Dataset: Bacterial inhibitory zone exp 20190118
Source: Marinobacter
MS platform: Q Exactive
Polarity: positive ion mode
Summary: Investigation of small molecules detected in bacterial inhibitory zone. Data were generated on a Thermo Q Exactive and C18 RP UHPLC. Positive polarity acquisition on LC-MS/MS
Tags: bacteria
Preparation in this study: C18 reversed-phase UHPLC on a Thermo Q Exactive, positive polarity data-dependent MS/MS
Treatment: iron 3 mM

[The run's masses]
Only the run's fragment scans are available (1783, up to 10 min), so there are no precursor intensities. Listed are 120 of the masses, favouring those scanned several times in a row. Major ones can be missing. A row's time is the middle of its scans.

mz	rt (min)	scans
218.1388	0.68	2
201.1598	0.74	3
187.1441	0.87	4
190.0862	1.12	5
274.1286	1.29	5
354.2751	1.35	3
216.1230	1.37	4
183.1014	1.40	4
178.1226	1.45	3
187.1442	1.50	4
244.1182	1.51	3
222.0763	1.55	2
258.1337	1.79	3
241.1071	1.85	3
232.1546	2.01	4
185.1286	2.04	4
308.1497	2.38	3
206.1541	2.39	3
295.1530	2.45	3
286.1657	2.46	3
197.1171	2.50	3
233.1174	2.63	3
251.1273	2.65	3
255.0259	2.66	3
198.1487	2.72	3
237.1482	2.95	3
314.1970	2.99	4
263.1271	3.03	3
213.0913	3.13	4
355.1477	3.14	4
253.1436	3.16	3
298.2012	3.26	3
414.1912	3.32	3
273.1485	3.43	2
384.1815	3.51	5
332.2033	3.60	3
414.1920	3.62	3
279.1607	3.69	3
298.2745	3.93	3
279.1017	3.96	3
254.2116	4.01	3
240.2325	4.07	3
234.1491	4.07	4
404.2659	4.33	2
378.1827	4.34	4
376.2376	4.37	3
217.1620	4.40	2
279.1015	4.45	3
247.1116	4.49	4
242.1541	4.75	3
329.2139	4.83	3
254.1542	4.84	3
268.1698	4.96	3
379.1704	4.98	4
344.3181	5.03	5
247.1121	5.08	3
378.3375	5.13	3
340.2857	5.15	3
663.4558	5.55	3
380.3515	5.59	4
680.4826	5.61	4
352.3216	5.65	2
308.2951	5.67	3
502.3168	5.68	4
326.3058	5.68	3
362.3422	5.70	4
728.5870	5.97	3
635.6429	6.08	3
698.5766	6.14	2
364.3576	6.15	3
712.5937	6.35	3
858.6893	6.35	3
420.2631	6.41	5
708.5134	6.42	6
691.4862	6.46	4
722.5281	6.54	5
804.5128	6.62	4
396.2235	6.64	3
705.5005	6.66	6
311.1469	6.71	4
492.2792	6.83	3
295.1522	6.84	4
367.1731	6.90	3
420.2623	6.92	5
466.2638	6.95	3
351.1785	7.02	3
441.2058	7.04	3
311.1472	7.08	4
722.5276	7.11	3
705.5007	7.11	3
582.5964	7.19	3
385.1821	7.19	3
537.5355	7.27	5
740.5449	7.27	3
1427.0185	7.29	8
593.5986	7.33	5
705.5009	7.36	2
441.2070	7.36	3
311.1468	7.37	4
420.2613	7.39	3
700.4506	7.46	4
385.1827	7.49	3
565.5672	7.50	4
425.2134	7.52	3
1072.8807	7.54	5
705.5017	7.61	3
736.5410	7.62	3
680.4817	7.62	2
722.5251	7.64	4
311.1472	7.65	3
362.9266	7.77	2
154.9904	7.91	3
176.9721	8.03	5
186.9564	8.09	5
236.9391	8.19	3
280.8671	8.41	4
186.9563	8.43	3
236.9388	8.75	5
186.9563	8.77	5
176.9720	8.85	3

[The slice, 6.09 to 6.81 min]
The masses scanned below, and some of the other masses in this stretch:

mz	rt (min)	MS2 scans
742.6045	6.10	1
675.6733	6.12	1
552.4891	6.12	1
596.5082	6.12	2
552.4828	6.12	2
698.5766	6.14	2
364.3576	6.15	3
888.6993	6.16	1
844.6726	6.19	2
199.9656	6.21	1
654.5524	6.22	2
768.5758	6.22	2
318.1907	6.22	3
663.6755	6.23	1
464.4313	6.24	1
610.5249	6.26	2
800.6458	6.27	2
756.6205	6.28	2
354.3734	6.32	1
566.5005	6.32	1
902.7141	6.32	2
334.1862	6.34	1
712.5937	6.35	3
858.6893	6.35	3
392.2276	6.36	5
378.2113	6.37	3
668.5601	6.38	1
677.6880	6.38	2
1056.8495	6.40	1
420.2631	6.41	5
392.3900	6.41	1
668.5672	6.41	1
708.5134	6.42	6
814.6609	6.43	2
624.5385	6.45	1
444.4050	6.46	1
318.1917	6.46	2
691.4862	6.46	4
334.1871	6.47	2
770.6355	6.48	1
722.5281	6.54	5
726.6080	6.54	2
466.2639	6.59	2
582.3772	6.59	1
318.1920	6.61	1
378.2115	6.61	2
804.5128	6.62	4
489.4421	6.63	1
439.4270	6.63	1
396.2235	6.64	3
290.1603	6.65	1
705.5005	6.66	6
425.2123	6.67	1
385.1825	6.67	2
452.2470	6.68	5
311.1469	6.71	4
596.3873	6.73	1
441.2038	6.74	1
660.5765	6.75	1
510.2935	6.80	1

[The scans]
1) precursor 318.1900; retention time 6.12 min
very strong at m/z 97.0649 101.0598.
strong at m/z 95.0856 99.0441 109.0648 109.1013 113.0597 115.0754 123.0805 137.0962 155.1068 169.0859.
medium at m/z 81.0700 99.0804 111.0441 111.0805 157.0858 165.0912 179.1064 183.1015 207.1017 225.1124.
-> C15H28NO6+; most likely C15H24O6 as [M+NH4]+. No structure assigned. Estimated probability 0.93.
Peak formulas, by exact mass:
81.0700 = C6H9+
95.0856 = C7H11+
97.0649 = C6H9O+
99.0441 = C5H7O2+
99.0804 = C6H11O+
101.0598 = C5H9O2+
109.0648 = C7H9O+
109.1013 = C8H13+
111.0441 = C6H7O2+
111.0805 = C7H11O+
113.0597 = C6H9O2+
115.0754 = C6H11O2+
137.0962 = C9H13O+
155.1068 = C9H15O2+
157.0858 = C8H13O3+
165.0912 = C10H13O2+
169.0859 = C9H13O3+
183.1015 = C10H15O3+
207.1017 = C12H15O3+
225.1124 = C12H17O4+

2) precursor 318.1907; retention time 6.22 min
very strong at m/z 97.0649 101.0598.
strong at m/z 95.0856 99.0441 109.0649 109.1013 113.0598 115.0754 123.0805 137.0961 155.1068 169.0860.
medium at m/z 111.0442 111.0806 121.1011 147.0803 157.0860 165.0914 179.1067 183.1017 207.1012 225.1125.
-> C15H28NO6+; most likely C15H24O6 as [M+NH4]+. No structure assigned. Estimated probability 0.93.
Peak formulas, by exact mass:
95.0856 = C7H11+
97.0649 = C6H9O+
99.0441 = C5H7O2+
101.0598 = C5H9O2+
109.0649 = C7H9O+
109.1013 = C8H13+
111.0442 = C6H7O2+
111.0806 = C7H11O+
113.0598 = C6H9O2+
115.0754 = C6H11O2+
121.1011 = C9H13+
137.0961 = C9H13O+
147.0803 = C10H11O+
155.1068 = C9H15O2+
157.0860 = C8H13O3+
165.0914 = C10H13O2+
169.0860 = C9H13O3+
183.1017 = C10H15O3+
207.1012 = C12H15O3+
225.1125 = C12H17O4+

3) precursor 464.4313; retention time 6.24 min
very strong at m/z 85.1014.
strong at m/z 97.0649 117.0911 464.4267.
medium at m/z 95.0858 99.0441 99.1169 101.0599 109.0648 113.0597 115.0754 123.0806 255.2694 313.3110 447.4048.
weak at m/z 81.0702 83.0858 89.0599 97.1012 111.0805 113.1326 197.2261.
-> C26H58NO5+; most likely C26H54O5 as [M+NH4]+. No structure assigned. This scan alone may not settle the call. Estimated probability 0.90.
Peak formulas, by exact mass:
81.0702 = C6H9+
83.0858 = C6H11+
85.1014 = C6H13+
95.0858 = C7H11+
97.0649 = C6H9O+
97.1012 = C7H13+
99.0441 = C5H7O2+
99.1169 = C7H15+
101.0599 = C5H9O2+
109.0648 = C7H9O+
111.0805 = C7H11O+
113.0597 = C6H9O2+
113.1326 = C8H17+
115.0754 = C6H11O2+
117.0911 = C6H13O2+
197.2261 = C14H29+
255.2694 = C17H35O+
447.4048 = C26H55O5+ loss of NH3
464.4267 = C26H58NO5+ (precursor)
Possible structures for C26H54O5 [M+NH4]+ (probability):
CCCCCCCCCCCCCCOCC(C)OCC(C)OCC(C)OCC(C)O (in silico), p=0.17
something else, p=0.83

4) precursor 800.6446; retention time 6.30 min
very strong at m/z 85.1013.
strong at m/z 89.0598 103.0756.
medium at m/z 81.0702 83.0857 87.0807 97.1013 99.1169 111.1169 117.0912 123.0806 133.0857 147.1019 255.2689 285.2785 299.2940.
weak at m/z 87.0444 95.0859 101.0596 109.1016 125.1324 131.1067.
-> C42H90NO12+; most likely C42H86O12 as [M+NH4]+. No structure assigned. Estimated probability 0.94.
Peak formulas, by exact mass:
81.0702 = C6H9+
83.0857 = C6H11+
85.1013 = C6H13+
87.0444 = C4H7O2+
87.0807 = C5H11O+
95.0859 = C7H11+
97.1013 = C7H13+
99.1169 = C7H15+
101.0596 = C5H9O2+
103.0756 = C5H11O2+
109.1016 = C8H13+
111.1169 = C8H15+
117.0912 = C6H13O2+
125.1324 = C9H17+
131.1067 = C7H15O2+
147.1019 = C7H15O3+
255.2689 = C17H35O+
285.2785 = C18H37O2+
299.2940 = C19H39O2+

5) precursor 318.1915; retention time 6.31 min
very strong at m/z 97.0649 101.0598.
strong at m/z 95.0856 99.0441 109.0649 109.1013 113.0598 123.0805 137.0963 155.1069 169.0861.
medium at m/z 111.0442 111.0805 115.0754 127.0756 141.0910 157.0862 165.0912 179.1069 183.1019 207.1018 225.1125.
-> C15H28NO6+; most likely C15H24O6 as [M+NH4]+. No structure assigned. Estimated probability 0.93.
Peak formulas, by exact mass:
95.0856 = C7H11+
97.0649 = C6H9O+
99.0441 = C5H7O2+
101.0598 = C5H9O2+
109.0649 = C7H9O+
109.1013 = C8H13+
111.0442 = C6H7O2+
111.0805 = C7H11O+
113.0598 = C6H9O2+
115.0754 = C6H11O2+
127.0756 = C7H11O2+
137.0963 = C9H13O+
141.0910 = C8H13O2+
155.1069 = C9H15O2+
157.0862 = C8H13O3+
165.0912 = C10H13O2+
169.0861 = C9H13O3+
183.1019 = C10H15O3+
207.1018 = C12H15O3+
225.1125 = C12H17O4+

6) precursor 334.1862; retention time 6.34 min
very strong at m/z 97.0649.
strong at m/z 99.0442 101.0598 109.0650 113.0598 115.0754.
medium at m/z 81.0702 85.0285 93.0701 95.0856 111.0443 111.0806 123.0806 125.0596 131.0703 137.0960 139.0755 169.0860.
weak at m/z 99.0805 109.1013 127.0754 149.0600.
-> C15H28NO7+; most likely C15H24O7 as [M+NH4]+. No structure assigned. Estimated probability 0.93.
Peak formulas, by exact mass:
81.0702 = C6H9+
85.0285 = C4H5O2+
93.0701 = C7H9+
95.0856 = C7H11+
97.0649 = C6H9O+
99.0442 = C5H7O2+
99.0805 = C6H11O+
101.0598 = C5H9O2+
109.0650 = C7H9O+
109.1013 = C8H13+
111.0443 = C6H7O2+
111.0806 = C7H11O+
113.0598 = C6H9O2+
115.0754 = C6H11O2+
125.0596 = C7H9O2+
127.0754 = C7H11O2+
131.0703 = C6H11O3+
137.0960 = C9H13O+
139.0755 = C8H11O2+
149.0600 = C9H9O2+
169.0860 = C9H13O3+

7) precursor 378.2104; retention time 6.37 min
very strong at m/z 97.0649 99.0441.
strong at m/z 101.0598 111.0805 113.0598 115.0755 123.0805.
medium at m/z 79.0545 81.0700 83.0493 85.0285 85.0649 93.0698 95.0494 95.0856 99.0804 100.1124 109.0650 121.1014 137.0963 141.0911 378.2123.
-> Ion formula C17H32NO8+; adduct and structure open. Estimated probability 0.95.
Peak formulas, by exact mass:
79.0545 = C6H7+
81.0700 = C6H9+
83.0493 = C5H7O+
85.0285 = C4H5O2+
85.0649 = C5H9O+
93.0698 = C7H9+
95.0494 = C6H7O+
95.0856 = C7H11+
97.0649 = C6H9O+
99.0441 = C5H7O2+
99.0804 = C6H11O+
101.0598 = C5H9O2+
109.0650 = C7H9O+
111.0805 = C7H11O+
113.0598 = C6H9O2+
115.0755 = C6H11O2+
121.1014 = C9H13+
137.0963 = C9H13O+
141.0911 = C8H13O2+
378.2123 = C17H32NO8+ (precursor)
Possible structures for C17H28O8 [M+NH4]+ (probability):
C(OCC(COCC1CO1)(COCC1CO1)COCC1CO1)C1CO1, p=0.25
something else, p=0.75

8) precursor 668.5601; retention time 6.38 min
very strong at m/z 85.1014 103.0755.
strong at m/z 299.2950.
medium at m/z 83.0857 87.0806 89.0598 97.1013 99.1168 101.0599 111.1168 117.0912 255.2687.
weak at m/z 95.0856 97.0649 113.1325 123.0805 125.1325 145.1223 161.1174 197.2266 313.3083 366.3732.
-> Ranked ion formulas (unconfirmed): C43H74NO4+ 0.42. Fragments with one fitting formula: 125.1325 C9H17+, 113.1325 C8H17+, 111.1168 C8H15+, 99.1168 C7H15+, 97.1013 C7H13+, 95.0856 C7H11+, 89.0598 C4H9O2+, 85.1014 C6H13+, 83.0857 C6H11+.

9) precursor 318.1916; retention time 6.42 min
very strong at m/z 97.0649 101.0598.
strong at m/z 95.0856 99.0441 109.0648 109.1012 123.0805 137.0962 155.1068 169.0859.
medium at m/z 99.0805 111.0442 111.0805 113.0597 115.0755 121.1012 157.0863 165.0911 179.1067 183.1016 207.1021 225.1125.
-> C15H28NO6+; most likely C15H24O6 as [M+NH4]+. No structure assigned. Estimated probability 0.93.
Peak formulas, by exact mass:
95.0856 = C7H11+
97.0649 = C6H9O+
99.0441 = C5H7O2+
99.0805 = C6H11O+
101.0598 = C5H9O2+
109.0648 = C7H9O+
109.1012 = C8H13+
111.0442 = C6H7O2+
111.0805 = C7H11O+
113.0597 = C6H9O2+
115.0755 = C6H11O2+
121.1012 = C9H13+
137.0962 = C9H13O+
155.1068 = C9H15O2+
157.0863 = C8H13O3+
165.0911 = C10H13O2+
169.0859 = C9H13O3+
183.1016 = C10H15O3+
207.1021 = C12H15O3+
225.1125 = C12H17O4+

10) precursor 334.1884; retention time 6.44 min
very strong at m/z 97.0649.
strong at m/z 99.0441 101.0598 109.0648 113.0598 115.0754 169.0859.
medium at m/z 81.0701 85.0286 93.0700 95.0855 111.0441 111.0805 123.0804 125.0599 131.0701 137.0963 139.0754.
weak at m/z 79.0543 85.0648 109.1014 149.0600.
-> C15H28NO7+; most likely C15H24O7 as [M+NH4]+. No structure assigned. Estimated probability 0.93.
Peak formulas, by exact mass:
79.0543 = C6H7+
81.0701 = C6H9+
85.0286 = C4H5O2+
85.0648 = C5H9O+
93.0700 = C7H9+
95.0855 = C7H11+
97.0649 = C6H9O+
99.0441 = C5H7O2+
101.0598 = C5H9O2+
109.0648 = C7H9O+
109.1014 = C8H13+
111.0441 = C6H7O2+
111.0805 = C7H11O+
113.0598 = C6H9O2+
115.0754 = C6H11O2+
125.0599 = C7H9O2+
131.0701 = C6H11O3+
137.0963 = C9H13O+
139.0754 = C8H11O2+
149.0600 = C9H9O2+
169.0859 = C9H13O3+

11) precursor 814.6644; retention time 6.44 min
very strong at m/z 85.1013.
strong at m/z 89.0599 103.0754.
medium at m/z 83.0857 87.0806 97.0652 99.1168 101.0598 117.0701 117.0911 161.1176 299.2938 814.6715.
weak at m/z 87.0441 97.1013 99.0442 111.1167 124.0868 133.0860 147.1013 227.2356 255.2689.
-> C43H92NO12+; most likely C43H88O12 as [M+NH4]+. No structure assigned. Estimated probability 0.96. Class: Organooxygen compounds.
Peak formulas, by exact mass:
83.0857 = C6H11+
85.1013 = C6H13+
87.0441 = C4H7O2+
87.0806 = C5H11O+
97.0652 = C6H9O+
97.1013 = C7H13+
99.0442 = C5H7O2+
99.1168 = C7H15+
101.0598 = C5H9O2+
103.0754 = C5H11O2+
111.1167 = C8H15+
117.0701 = C9H9+
117.0911 = C6H13O2+
147.1013 = C7H15O3+
161.1176 = C8H17O3+
227.2356 = C15H31O+
255.2689 = C17H35O+
299.2938 = C19H39O2+
814.6715 = C43H92NO12+ (precursor)

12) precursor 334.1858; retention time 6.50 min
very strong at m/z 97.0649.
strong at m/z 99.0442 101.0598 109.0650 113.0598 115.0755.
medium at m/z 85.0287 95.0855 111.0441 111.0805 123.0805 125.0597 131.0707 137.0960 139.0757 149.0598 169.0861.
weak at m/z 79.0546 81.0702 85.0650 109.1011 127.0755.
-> C15H28NO7+; most likely C15H24O7 as [M+NH4]+. No structure assigned. Estimated probability 0.93.
Peak formulas, by exact mass:
79.0546 = C6H7+
81.0702 = C6H9+
85.0287 = C4H5O2+
85.0650 = C5H9O+
95.0855 = C7H11+
97.0649 = C6H9O+
99.0442 = C5H7O2+
101.0598 = C5H9O2+
109.0650 = C7H9O+
109.1011 = C8H13+
111.0441 = C6H7O2+
111.0805 = C7H11O+
113.0598 = C6H9O2+
115.0755 = C6H11O2+
125.0597 = C7H9O2+
127.0755 = C7H11O2+
131.0707 = C6H11O3+
137.0960 = C9H13O+
139.0757 = C8H11O2+
149.0598 = C9H9O2+
169.0861 = C9H13O3+

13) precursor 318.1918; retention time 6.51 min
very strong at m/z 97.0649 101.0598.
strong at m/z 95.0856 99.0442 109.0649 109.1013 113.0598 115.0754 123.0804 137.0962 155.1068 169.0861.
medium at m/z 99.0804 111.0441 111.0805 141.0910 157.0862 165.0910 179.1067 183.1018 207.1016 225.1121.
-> C15H28NO6+; most likely C15H24O6 as [M+NH4]+. No structure assigned. Estimated probability 0.93.
Peak formulas, by exact mass:
95.0856 = C7H11+
97.0649 = C6H9O+
99.0442 = C5H7O2+
99.0804 = C6H11O+
101.0598 = C5H9O2+
109.0649 = C7H9O+
109.1013 = C8H13+
111.0441 = C6H7O2+
111.0805 = C7H11O+
113.0598 = C6H9O2+
115.0754 = C6H11O2+
137.0962 = C9H13O+
141.0910 = C8H13O2+
155.1068 = C9H15O2+
157.0862 = C8H13O3+
165.0910 = C10H13O2+
169.0861 = C9H13O3+
183.1018 = C10H15O3+
207.1016 = C12H15O3+
225.1121 = C12H17O4+

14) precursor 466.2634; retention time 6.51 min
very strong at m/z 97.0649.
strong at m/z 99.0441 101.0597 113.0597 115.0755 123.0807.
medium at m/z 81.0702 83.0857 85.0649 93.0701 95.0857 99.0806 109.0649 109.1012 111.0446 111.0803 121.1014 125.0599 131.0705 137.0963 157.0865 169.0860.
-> C21H40NO10+; most likely C21H36O10 as [M+NH4]+. No structure assigned. Estimated probability 0.91.
Peak formulas, by exact mass:
81.0702 = C6H9+
83.0857 = C6H11+
85.0649 = C5H9O+
93.0701 = C7H9+
95.0857 = C7H11+
97.0649 = C6H9O+
99.0441 = C5H7O2+
99.0806 = C6H11O+
101.0597 = C5H9O2+
109.0649 = C7H9O+
109.1012 = C8H13+
111.0446 = C6H7O2+
111.0803 = C7H11O+
113.0597 = C6H9O2+
115.0755 = C6H11O2+
121.1014 = C9H13+
125.0599 = C7H9O2+
131.0705 = C6H11O3+
137.0963 = C9H13O+
157.0865 = C8H13O3+
169.0860 = C9H13O3+

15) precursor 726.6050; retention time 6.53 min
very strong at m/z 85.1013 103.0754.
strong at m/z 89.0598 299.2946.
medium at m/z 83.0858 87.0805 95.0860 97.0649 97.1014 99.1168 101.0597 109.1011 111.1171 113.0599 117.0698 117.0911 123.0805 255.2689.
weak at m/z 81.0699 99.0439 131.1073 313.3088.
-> C39H84NO10+; most likely C39H80O10 as [M+NH4]+. No structure assigned. Estimated probability 0.97. Class: Organooxygen compounds.
Peak formulas, by exact mass:
81.0699 = C6H9+
83.0858 = C6H11+
85.1013 = C6H13+
87.0805 = C5H11O+
95.0860 = C7H11+
97.0649 = C6H9O+
97.1014 = C7H13+
99.0439 = C5H7O2+
99.1168 = C7H15+
101.0597 = C5H9O2+
103.0754 = C5H11O2+
109.1011 = C8H13+
111.1171 = C8H15+
113.0599 = C6H9O2+
117.0698 = C9H9+
117.0911 = C6H13O2+
131.1073 = C7H15O2+
255.2689 = C17H35O+
299.2946 = C19H39O2+
313.3088 = C20H41O2+
Possible structures for C39H80O10 [M+NH4]+ (probability):
CCCCCCCCCCCCCCOCC(C)OCC(C)OCC(C)OCC(C)OCC(C)OCC(C)OCC(C)OCCOCCO (in silico), p=0.05
CCCCCCCCCCCCCCCOCC(C)OCC(C)OCC(C)OCC(C)OCC(C)OCC(C)OCCOCCOCCO, p=0.05
something else, p=0.90

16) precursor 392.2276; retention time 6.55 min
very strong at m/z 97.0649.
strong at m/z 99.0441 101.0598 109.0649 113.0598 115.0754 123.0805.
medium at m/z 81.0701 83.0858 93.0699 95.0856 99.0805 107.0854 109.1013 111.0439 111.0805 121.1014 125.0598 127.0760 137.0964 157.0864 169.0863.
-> C18H34NO8+; most likely C18H30O8 as [M+NH4]+. No structure assigned. Estimated probability 0.95.
Peak formulas, by exact mass:
81.0701 = C6H9+
83.0858 = C6H11+
93.0699 = C7H9+
95.0856 = C7H11+
97.0649 = C6H9O+
99.0441 = C5H7O2+
99.0805 = C6H11O+
101.0598 = C5H9O2+
107.0854 = C8H11+
109.0649 = C7H9O+
109.1013 = C8H13+
111.0439 = C6H7O2+
111.0805 = C7H11O+
113.0598 = C6H9O2+
115.0754 = C6H11O2+
121.1014 = C9H13+
125.0598 = C7H9O2+
127.0760 = C7H11O2+
137.0964 = C9H13O+
157.0864 = C8H13O3+
169.0863 = C9H13O3+
Possible structures for C18H30O8 [M+NH4]+ (probability):
CC(OCC1CO1)C(OCC1CO1)C(OCC1CO1)C(C)OCC1CO1, p=0.07
C(OCC(COCC1CO1)C(COCC1CO1)COCC1CO1)C1CO1, p=0.04
something else, p=0.89

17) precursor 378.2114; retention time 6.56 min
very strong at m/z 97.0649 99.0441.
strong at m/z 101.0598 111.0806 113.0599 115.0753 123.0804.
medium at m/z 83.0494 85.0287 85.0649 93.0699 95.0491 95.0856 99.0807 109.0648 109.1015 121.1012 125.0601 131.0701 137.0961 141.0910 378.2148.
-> Ion formula C17H32NO8+; adduct and structure open. Estimated probability 0.95.
Peak formulas, by exact mass:
83.0494 = C5H7O+
85.0287 = C4H5O2+
85.0649 = C5H9O+
93.0699 = C7H9+
95.0491 = C6H7O+
95.0856 = C7H11+
97.0649 = C6H9O+
99.0441 = C5H7O2+
99.0807 = C6H11O+
101.0598 = C5H9O2+
109.0648 = C7H9O+
109.1015 = C8H13+
111.0806 = C7H11O+
113.0599 = C6H9O2+
115.0753 = C6H11O2+
121.1012 = C9H13+
125.0601 = C7H9O2+
131.0701 = C6H11O3+
137.0961 = C9H13O+
141.0910 = C8H13O2+
378.2148 = C17H32NO8+ (precursor)
Possible structures for C17H28O8 [M+NH4]+ (probability):
C(OCC(COCC1CO1)(COCC1CO1)COCC1CO1)C1CO1, p=0.25
something else, p=0.75

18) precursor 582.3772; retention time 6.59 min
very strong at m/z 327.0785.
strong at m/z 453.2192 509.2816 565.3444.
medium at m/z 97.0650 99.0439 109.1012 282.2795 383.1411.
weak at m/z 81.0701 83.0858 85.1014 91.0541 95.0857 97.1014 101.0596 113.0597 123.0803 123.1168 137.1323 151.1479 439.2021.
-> Fragments with one fitting formula: 151.1479 C11H19+, 123.1168 C9H15+, 109.1012 C8H13+, 95.0857 C7H11+, 85.1014 C6H13+.

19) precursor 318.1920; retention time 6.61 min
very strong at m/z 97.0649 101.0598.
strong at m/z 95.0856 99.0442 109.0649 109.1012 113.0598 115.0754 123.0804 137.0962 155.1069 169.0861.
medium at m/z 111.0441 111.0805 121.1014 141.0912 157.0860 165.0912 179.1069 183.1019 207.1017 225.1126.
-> C15H28NO6+; most likely C15H24O6 as [M+NH4]+. No structure assigned. Estimated probability 0.93.
Peak formulas, by exact mass:
95.0856 = C7H11+
97.0649 = C6H9O+
99.0442 = C5H7O2+
101.0598 = C5H9O2+
109.0649 = C7H9O+
109.1012 = C8H13+
111.0441 = C6H7O2+
111.0805 = C7H11O+
113.0598 = C6H9O2+
115.0754 = C6H11O2+
121.1014 = C9H13+
137.0962 = C9H13O+
141.0912 = C8H13O2+
155.1069 = C9H15O2+
157.0860 = C8H13O3+
165.0912 = C10H13O2+
169.0861 = C9H13O3+
183.1019 = C10H15O3+
207.1017 = C12H15O3+
225.1126 = C12H17O4+

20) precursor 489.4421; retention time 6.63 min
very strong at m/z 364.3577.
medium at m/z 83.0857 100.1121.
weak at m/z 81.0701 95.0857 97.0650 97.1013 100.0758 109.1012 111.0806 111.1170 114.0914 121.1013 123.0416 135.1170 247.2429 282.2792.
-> Ion formula probably C31H57N2O2+. Estimated probability 0.60.
Peak formulas, by exact mass:
83.0857 = C6H11+
95.0857 = C7H11+
97.1013 = C7H13+
100.1121 = C6H14N+
282.2792 = C18H36NO+
364.3577 = C24H46NO+

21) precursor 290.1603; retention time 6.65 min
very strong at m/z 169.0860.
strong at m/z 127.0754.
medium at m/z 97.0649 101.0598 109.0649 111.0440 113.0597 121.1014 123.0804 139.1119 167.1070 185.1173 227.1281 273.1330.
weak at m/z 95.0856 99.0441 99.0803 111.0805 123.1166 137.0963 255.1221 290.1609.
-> Ion formula C13H24NO6+; adduct and structure open. Estimated probability 0.99.
Peak formulas, by exact mass:
95.0856 = C7H11+
97.0649 = C6H9O+
99.0441 = C5H7O2+
99.0803 = C6H11O+
101.0598 = C5H9O2+
109.0649 = C7H9O+
111.0440 = C6H7O2+
111.0805 = C7H11O+
113.0597 = C6H9O2+
121.1014 = C9H13+
123.1166 = C9H15+
127.0754 = C7H11O2+
137.0963 = C9H13O+
139.1119 = C9H15O+
167.1070 = C10H15O2+
169.0860 = C9H13O3+
185.1173 = C10H17O3+
227.1281 = C12H19O4+ loss of CH5NO2
255.1221 = C13H19O5+ loss of H2O + NH3
273.1330 = C13H21O6+ loss of NH3
290.1609 = C13H24NO6+ (precursor)

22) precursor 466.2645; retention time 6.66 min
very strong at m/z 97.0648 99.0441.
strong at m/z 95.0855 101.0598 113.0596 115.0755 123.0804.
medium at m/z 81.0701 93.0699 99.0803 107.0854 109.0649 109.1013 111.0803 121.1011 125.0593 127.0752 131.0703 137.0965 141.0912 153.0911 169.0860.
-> C21H40NO10+; most likely C21H36O10 as [M+NH4]+. No structure assigned. Estimated probability 0.91.
Peak formulas, by exact mass:
81.0701 = C6H9+
93.0699 = C7H9+
95.0855 = C7H11+
97.0648 = C6H9O+
99.0441 = C5H7O2+
99.0803 = C6H11O+
101.0598 = C5H9O2+
107.0854 = C8H11+
109.0649 = C7H9O+
109.1013 = C8H13+
111.0803 = C7H11O+
113.0596 = C6H9O2+
115.0755 = C6H11O2+
121.1011 = C9H13+
125.0593 = C7H9O2+
127.0752 = C7H11O2+
131.0703 = C6H11O3+
137.0965 = C9H13O+
141.0912 = C8H13O2+
153.0911 = C9H13O2+
169.0860 = C9H13O3+

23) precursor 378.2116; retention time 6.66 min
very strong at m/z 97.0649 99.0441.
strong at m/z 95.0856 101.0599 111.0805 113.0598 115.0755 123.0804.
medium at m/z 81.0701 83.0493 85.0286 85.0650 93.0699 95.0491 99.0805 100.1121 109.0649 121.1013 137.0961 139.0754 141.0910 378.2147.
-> Ion formula C17H32NO8+; adduct and structure open. Estimated probability 0.95.
Peak formulas, by exact mass:
81.0701 = C6H9+
83.0493 = C5H7O+
85.0286 = C4H5O2+
85.0650 = C5H9O+
93.0699 = C7H9+
95.0491 = C6H7O+
95.0856 = C7H11+
97.0649 = C6H9O+
99.0441 = C5H7O2+
99.0805 = C6H11O+
101.0599 = C5H9O2+
109.0649 = C7H9O+
111.0805 = C7H11O+
113.0598 = C6H9O2+
115.0755 = C6H11O2+
121.1013 = C9H13+
137.0961 = C9H13O+
139.0754 = C8H11O2+
141.0910 = C8H13O2+
378.2147 = C17H32NO8+ (precursor)
Possible structures for C17H28O8 [M+NH4]+ (probability):
C(OCC(COCC1CO1)(COCC1CO1)COCC1CO1)C1CO1, p=0.25
something else, p=0.75

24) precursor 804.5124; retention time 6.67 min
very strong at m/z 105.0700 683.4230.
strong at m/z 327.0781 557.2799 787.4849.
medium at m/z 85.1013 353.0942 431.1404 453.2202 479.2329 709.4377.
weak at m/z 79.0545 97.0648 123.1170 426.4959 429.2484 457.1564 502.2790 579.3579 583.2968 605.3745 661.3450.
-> Mass differences fit NH3 to 787.4849. Fragments with one fitting formula: 105.0700 C8H9+, 85.1013 C6H13+, 79.0545 C6H7+.

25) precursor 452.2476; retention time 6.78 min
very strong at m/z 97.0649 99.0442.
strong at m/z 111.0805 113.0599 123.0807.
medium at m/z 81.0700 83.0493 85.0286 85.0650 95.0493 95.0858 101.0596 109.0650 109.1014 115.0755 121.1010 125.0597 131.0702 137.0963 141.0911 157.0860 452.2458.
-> Ion formula probably C20H38NO10+. This scan alone may not settle the call. Estimated probability 0.73.
Peak formulas, by exact mass:
81.0700 = C6H9+
83.0493 = C5H7O+
85.0286 = C4H5O2+
85.0650 = C5H9O+
95.0493 = C6H7O+
95.0858 = C7H11+
97.0649 = C6H9O+
99.0442 = C5H7O2+
101.0596 = C5H9O2+
109.0650 = C7H9O+
109.1014 = C8H13+
111.0805 = C7H11O+
113.0599 = C6H9O2+
115.0755 = C6H11O2+
121.1010 = C9H13+
125.0597 = C7H9O2+
131.0702 = C6H11O3+
137.0963 = C9H13O+
141.0911 = C8H13O2+
157.0860 = C8H13O3+
452.2458 = C20H38NO10+ (precursor)

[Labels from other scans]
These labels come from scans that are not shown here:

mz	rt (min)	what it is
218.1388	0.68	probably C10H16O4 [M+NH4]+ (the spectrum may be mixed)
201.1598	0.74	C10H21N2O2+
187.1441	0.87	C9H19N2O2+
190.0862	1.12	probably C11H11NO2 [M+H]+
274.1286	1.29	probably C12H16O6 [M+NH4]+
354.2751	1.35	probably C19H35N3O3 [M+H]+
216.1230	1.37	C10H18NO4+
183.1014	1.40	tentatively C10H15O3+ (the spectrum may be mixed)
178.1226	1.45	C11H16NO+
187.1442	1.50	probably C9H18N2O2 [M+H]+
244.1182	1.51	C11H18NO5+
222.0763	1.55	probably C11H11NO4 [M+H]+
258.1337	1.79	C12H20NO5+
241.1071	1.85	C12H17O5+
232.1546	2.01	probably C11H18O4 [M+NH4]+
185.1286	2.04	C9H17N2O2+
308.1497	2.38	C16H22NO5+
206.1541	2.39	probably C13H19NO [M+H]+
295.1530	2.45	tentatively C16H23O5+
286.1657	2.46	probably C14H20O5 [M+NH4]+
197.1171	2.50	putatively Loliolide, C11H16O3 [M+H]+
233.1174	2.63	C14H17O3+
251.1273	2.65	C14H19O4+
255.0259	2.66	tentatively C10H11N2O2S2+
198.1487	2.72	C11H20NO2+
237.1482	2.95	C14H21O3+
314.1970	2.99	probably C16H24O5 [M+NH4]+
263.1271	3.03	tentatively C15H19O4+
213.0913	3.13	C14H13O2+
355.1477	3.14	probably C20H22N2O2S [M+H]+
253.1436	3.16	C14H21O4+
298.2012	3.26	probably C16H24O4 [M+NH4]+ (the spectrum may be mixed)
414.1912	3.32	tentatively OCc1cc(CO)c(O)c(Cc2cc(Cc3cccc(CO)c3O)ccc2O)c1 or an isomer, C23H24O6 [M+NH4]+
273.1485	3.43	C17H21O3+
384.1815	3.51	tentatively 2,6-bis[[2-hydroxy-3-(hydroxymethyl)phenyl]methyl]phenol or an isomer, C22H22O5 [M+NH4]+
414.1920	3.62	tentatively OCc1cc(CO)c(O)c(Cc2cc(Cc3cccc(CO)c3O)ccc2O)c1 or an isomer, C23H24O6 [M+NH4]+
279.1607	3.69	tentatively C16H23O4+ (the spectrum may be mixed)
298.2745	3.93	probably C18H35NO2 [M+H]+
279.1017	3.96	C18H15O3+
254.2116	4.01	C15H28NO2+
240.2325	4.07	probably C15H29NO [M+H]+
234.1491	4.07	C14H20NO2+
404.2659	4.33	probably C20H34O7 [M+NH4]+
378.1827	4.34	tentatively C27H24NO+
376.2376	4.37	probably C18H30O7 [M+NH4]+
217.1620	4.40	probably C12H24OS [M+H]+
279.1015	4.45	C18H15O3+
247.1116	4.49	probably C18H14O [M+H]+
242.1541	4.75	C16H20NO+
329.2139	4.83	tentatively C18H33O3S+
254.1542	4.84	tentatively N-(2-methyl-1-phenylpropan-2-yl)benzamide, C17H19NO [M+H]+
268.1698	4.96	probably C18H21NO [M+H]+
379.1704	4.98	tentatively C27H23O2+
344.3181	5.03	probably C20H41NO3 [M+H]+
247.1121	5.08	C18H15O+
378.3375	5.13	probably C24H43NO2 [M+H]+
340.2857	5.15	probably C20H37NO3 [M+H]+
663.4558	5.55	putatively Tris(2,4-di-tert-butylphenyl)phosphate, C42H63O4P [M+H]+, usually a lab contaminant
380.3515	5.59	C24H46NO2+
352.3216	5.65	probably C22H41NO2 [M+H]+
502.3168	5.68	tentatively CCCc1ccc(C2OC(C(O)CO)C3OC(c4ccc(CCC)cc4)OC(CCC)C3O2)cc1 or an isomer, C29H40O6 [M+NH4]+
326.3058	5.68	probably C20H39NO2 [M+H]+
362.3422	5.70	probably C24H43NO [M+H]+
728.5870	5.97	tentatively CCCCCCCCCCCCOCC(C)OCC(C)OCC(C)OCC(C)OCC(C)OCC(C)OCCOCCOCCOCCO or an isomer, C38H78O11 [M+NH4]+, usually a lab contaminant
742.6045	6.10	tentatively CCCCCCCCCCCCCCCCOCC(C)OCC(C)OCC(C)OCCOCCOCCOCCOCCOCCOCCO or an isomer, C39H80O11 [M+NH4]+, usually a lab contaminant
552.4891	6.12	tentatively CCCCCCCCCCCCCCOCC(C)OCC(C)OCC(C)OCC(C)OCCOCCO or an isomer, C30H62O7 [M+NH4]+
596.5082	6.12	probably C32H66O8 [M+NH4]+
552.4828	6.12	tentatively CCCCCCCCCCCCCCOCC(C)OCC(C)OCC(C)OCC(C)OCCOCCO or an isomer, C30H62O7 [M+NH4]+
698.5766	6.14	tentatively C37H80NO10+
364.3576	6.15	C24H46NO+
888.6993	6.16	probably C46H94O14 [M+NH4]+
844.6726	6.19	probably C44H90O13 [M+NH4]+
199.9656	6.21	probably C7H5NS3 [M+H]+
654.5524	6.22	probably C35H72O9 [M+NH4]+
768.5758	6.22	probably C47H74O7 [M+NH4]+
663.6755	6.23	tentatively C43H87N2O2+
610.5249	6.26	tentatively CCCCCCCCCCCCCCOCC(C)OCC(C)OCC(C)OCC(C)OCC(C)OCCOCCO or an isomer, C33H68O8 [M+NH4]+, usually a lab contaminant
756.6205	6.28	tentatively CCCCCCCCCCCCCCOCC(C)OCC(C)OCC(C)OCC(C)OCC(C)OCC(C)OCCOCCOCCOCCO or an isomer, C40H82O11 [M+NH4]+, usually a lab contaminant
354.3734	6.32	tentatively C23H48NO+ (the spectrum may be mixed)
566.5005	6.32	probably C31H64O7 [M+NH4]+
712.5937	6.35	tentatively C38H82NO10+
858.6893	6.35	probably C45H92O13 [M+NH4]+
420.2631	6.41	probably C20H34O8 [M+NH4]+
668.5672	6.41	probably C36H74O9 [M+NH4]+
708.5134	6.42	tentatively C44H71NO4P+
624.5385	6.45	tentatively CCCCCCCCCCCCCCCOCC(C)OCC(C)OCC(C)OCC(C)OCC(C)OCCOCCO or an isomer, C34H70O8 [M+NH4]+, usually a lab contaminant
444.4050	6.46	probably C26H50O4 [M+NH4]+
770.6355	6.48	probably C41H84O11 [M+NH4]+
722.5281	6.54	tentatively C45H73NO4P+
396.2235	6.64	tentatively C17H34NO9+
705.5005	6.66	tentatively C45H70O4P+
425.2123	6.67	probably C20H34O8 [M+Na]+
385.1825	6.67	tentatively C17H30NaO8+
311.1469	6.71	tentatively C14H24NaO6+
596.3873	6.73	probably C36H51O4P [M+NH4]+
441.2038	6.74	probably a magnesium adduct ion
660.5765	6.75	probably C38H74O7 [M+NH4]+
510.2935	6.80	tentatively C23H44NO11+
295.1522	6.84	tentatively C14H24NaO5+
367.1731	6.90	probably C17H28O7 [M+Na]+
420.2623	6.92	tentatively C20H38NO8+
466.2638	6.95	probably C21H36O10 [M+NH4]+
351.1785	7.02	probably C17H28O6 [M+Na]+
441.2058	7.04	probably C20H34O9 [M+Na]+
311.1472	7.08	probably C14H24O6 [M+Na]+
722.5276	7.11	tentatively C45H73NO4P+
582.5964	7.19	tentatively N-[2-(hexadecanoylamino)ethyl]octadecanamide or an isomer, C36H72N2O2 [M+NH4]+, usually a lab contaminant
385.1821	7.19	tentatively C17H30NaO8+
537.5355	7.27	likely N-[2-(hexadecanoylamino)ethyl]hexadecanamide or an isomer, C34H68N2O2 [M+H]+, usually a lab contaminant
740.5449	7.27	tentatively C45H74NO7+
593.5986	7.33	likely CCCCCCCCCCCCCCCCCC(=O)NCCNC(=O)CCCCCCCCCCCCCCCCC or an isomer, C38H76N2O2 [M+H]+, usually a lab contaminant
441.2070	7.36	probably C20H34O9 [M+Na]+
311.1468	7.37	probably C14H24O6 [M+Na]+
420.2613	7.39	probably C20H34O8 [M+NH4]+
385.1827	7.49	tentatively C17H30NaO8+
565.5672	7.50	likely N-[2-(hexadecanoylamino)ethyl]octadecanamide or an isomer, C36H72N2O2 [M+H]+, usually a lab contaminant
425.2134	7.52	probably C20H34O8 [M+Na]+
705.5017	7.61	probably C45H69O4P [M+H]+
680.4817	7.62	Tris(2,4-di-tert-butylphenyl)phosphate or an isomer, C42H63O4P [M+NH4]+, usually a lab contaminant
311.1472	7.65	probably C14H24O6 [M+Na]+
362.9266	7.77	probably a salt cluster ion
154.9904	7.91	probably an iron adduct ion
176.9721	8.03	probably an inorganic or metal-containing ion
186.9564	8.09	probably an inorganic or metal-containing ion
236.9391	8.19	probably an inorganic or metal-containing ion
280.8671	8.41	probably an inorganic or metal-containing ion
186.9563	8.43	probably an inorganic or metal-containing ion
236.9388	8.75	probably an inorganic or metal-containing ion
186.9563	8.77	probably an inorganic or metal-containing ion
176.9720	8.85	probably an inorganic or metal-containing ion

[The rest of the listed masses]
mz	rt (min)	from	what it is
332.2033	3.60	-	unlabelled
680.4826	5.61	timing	probably [M+NH4]+ of the molecule that gives 663.4558 (putatively Tris(2,4-di-tert-butylphenyl)phosphate), usually a lab contaminant
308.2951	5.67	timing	probably [M+H-H2O]+ of the molecule that gives 326.3058 (C20H39NO2)
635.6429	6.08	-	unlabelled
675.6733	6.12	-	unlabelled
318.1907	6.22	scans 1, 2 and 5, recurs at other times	probably C15H24O6 [M+NH4]+ (perhaps background, or a peak's tail)
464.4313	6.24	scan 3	probably C26H54O5 [M+NH4]+
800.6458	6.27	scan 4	probably C42H86O12 [M+NH4]+
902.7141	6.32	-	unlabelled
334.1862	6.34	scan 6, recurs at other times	probably C15H24O7 [M+NH4]+ (perhaps background, or a peak's tail)
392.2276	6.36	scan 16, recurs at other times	probably C18H30O8 [M+NH4]+ (perhaps background, or a peak's tail)
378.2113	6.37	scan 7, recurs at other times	C17H32NO8+ (perhaps background, or a peak's tail)
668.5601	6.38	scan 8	unlabelled
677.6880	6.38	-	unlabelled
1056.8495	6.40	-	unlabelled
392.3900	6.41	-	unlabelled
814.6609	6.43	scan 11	probably C43H88O12 [M+NH4]+
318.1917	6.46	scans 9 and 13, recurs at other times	probably C15H24O6 [M+NH4]+ (perhaps background, or a peak's tail)
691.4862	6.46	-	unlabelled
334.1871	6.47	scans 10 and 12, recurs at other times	probably C15H24O7 [M+NH4]+ (perhaps background, or a peak's tail)
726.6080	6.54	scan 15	probably C39H80O10 [M+NH4]+
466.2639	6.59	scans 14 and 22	probably C21H36O10 [M+NH4]+
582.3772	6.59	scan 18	unlabelled
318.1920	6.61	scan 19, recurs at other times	probably C15H24O6 [M+NH4]+ (perhaps background, or a peak's tail)
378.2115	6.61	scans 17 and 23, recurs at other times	C17H32NO8+ (perhaps background, or a peak's tail)
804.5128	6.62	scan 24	unlabelled
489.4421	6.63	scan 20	tentatively C31H57N2O2+
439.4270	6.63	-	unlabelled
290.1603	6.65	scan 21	C13H24NO6+
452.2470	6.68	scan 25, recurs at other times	tentatively C20H38NO10+ (perhaps background, or a peak's tail)
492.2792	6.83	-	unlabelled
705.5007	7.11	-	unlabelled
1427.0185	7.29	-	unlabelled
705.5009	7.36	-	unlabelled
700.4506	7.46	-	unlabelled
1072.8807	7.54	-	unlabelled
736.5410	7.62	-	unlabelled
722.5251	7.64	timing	probably [M+NH4]+ of the molecule that gives 705.5017 (C45H69O4P)

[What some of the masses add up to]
- At 5.55 min, 2 masses probably come from one molecule, putatively Tris(2,4-di-tert-butylphenyl)phosphate (C42H63O4P), usually a lab contaminant: 663.4558 [M+H]+ and 680.4826 [M+NH4]+.
- At 5.68 min, 2 masses probably come from one molecule, C20H39NO2: 326.3058 [M+H]+ and 308.2951 [M+H-H2O]+.
- At 7.61 min, 2 masses probably come from one molecule, C45H69O4P: 705.5017 [M+H]+ and 722.5251 [M+NH4]+.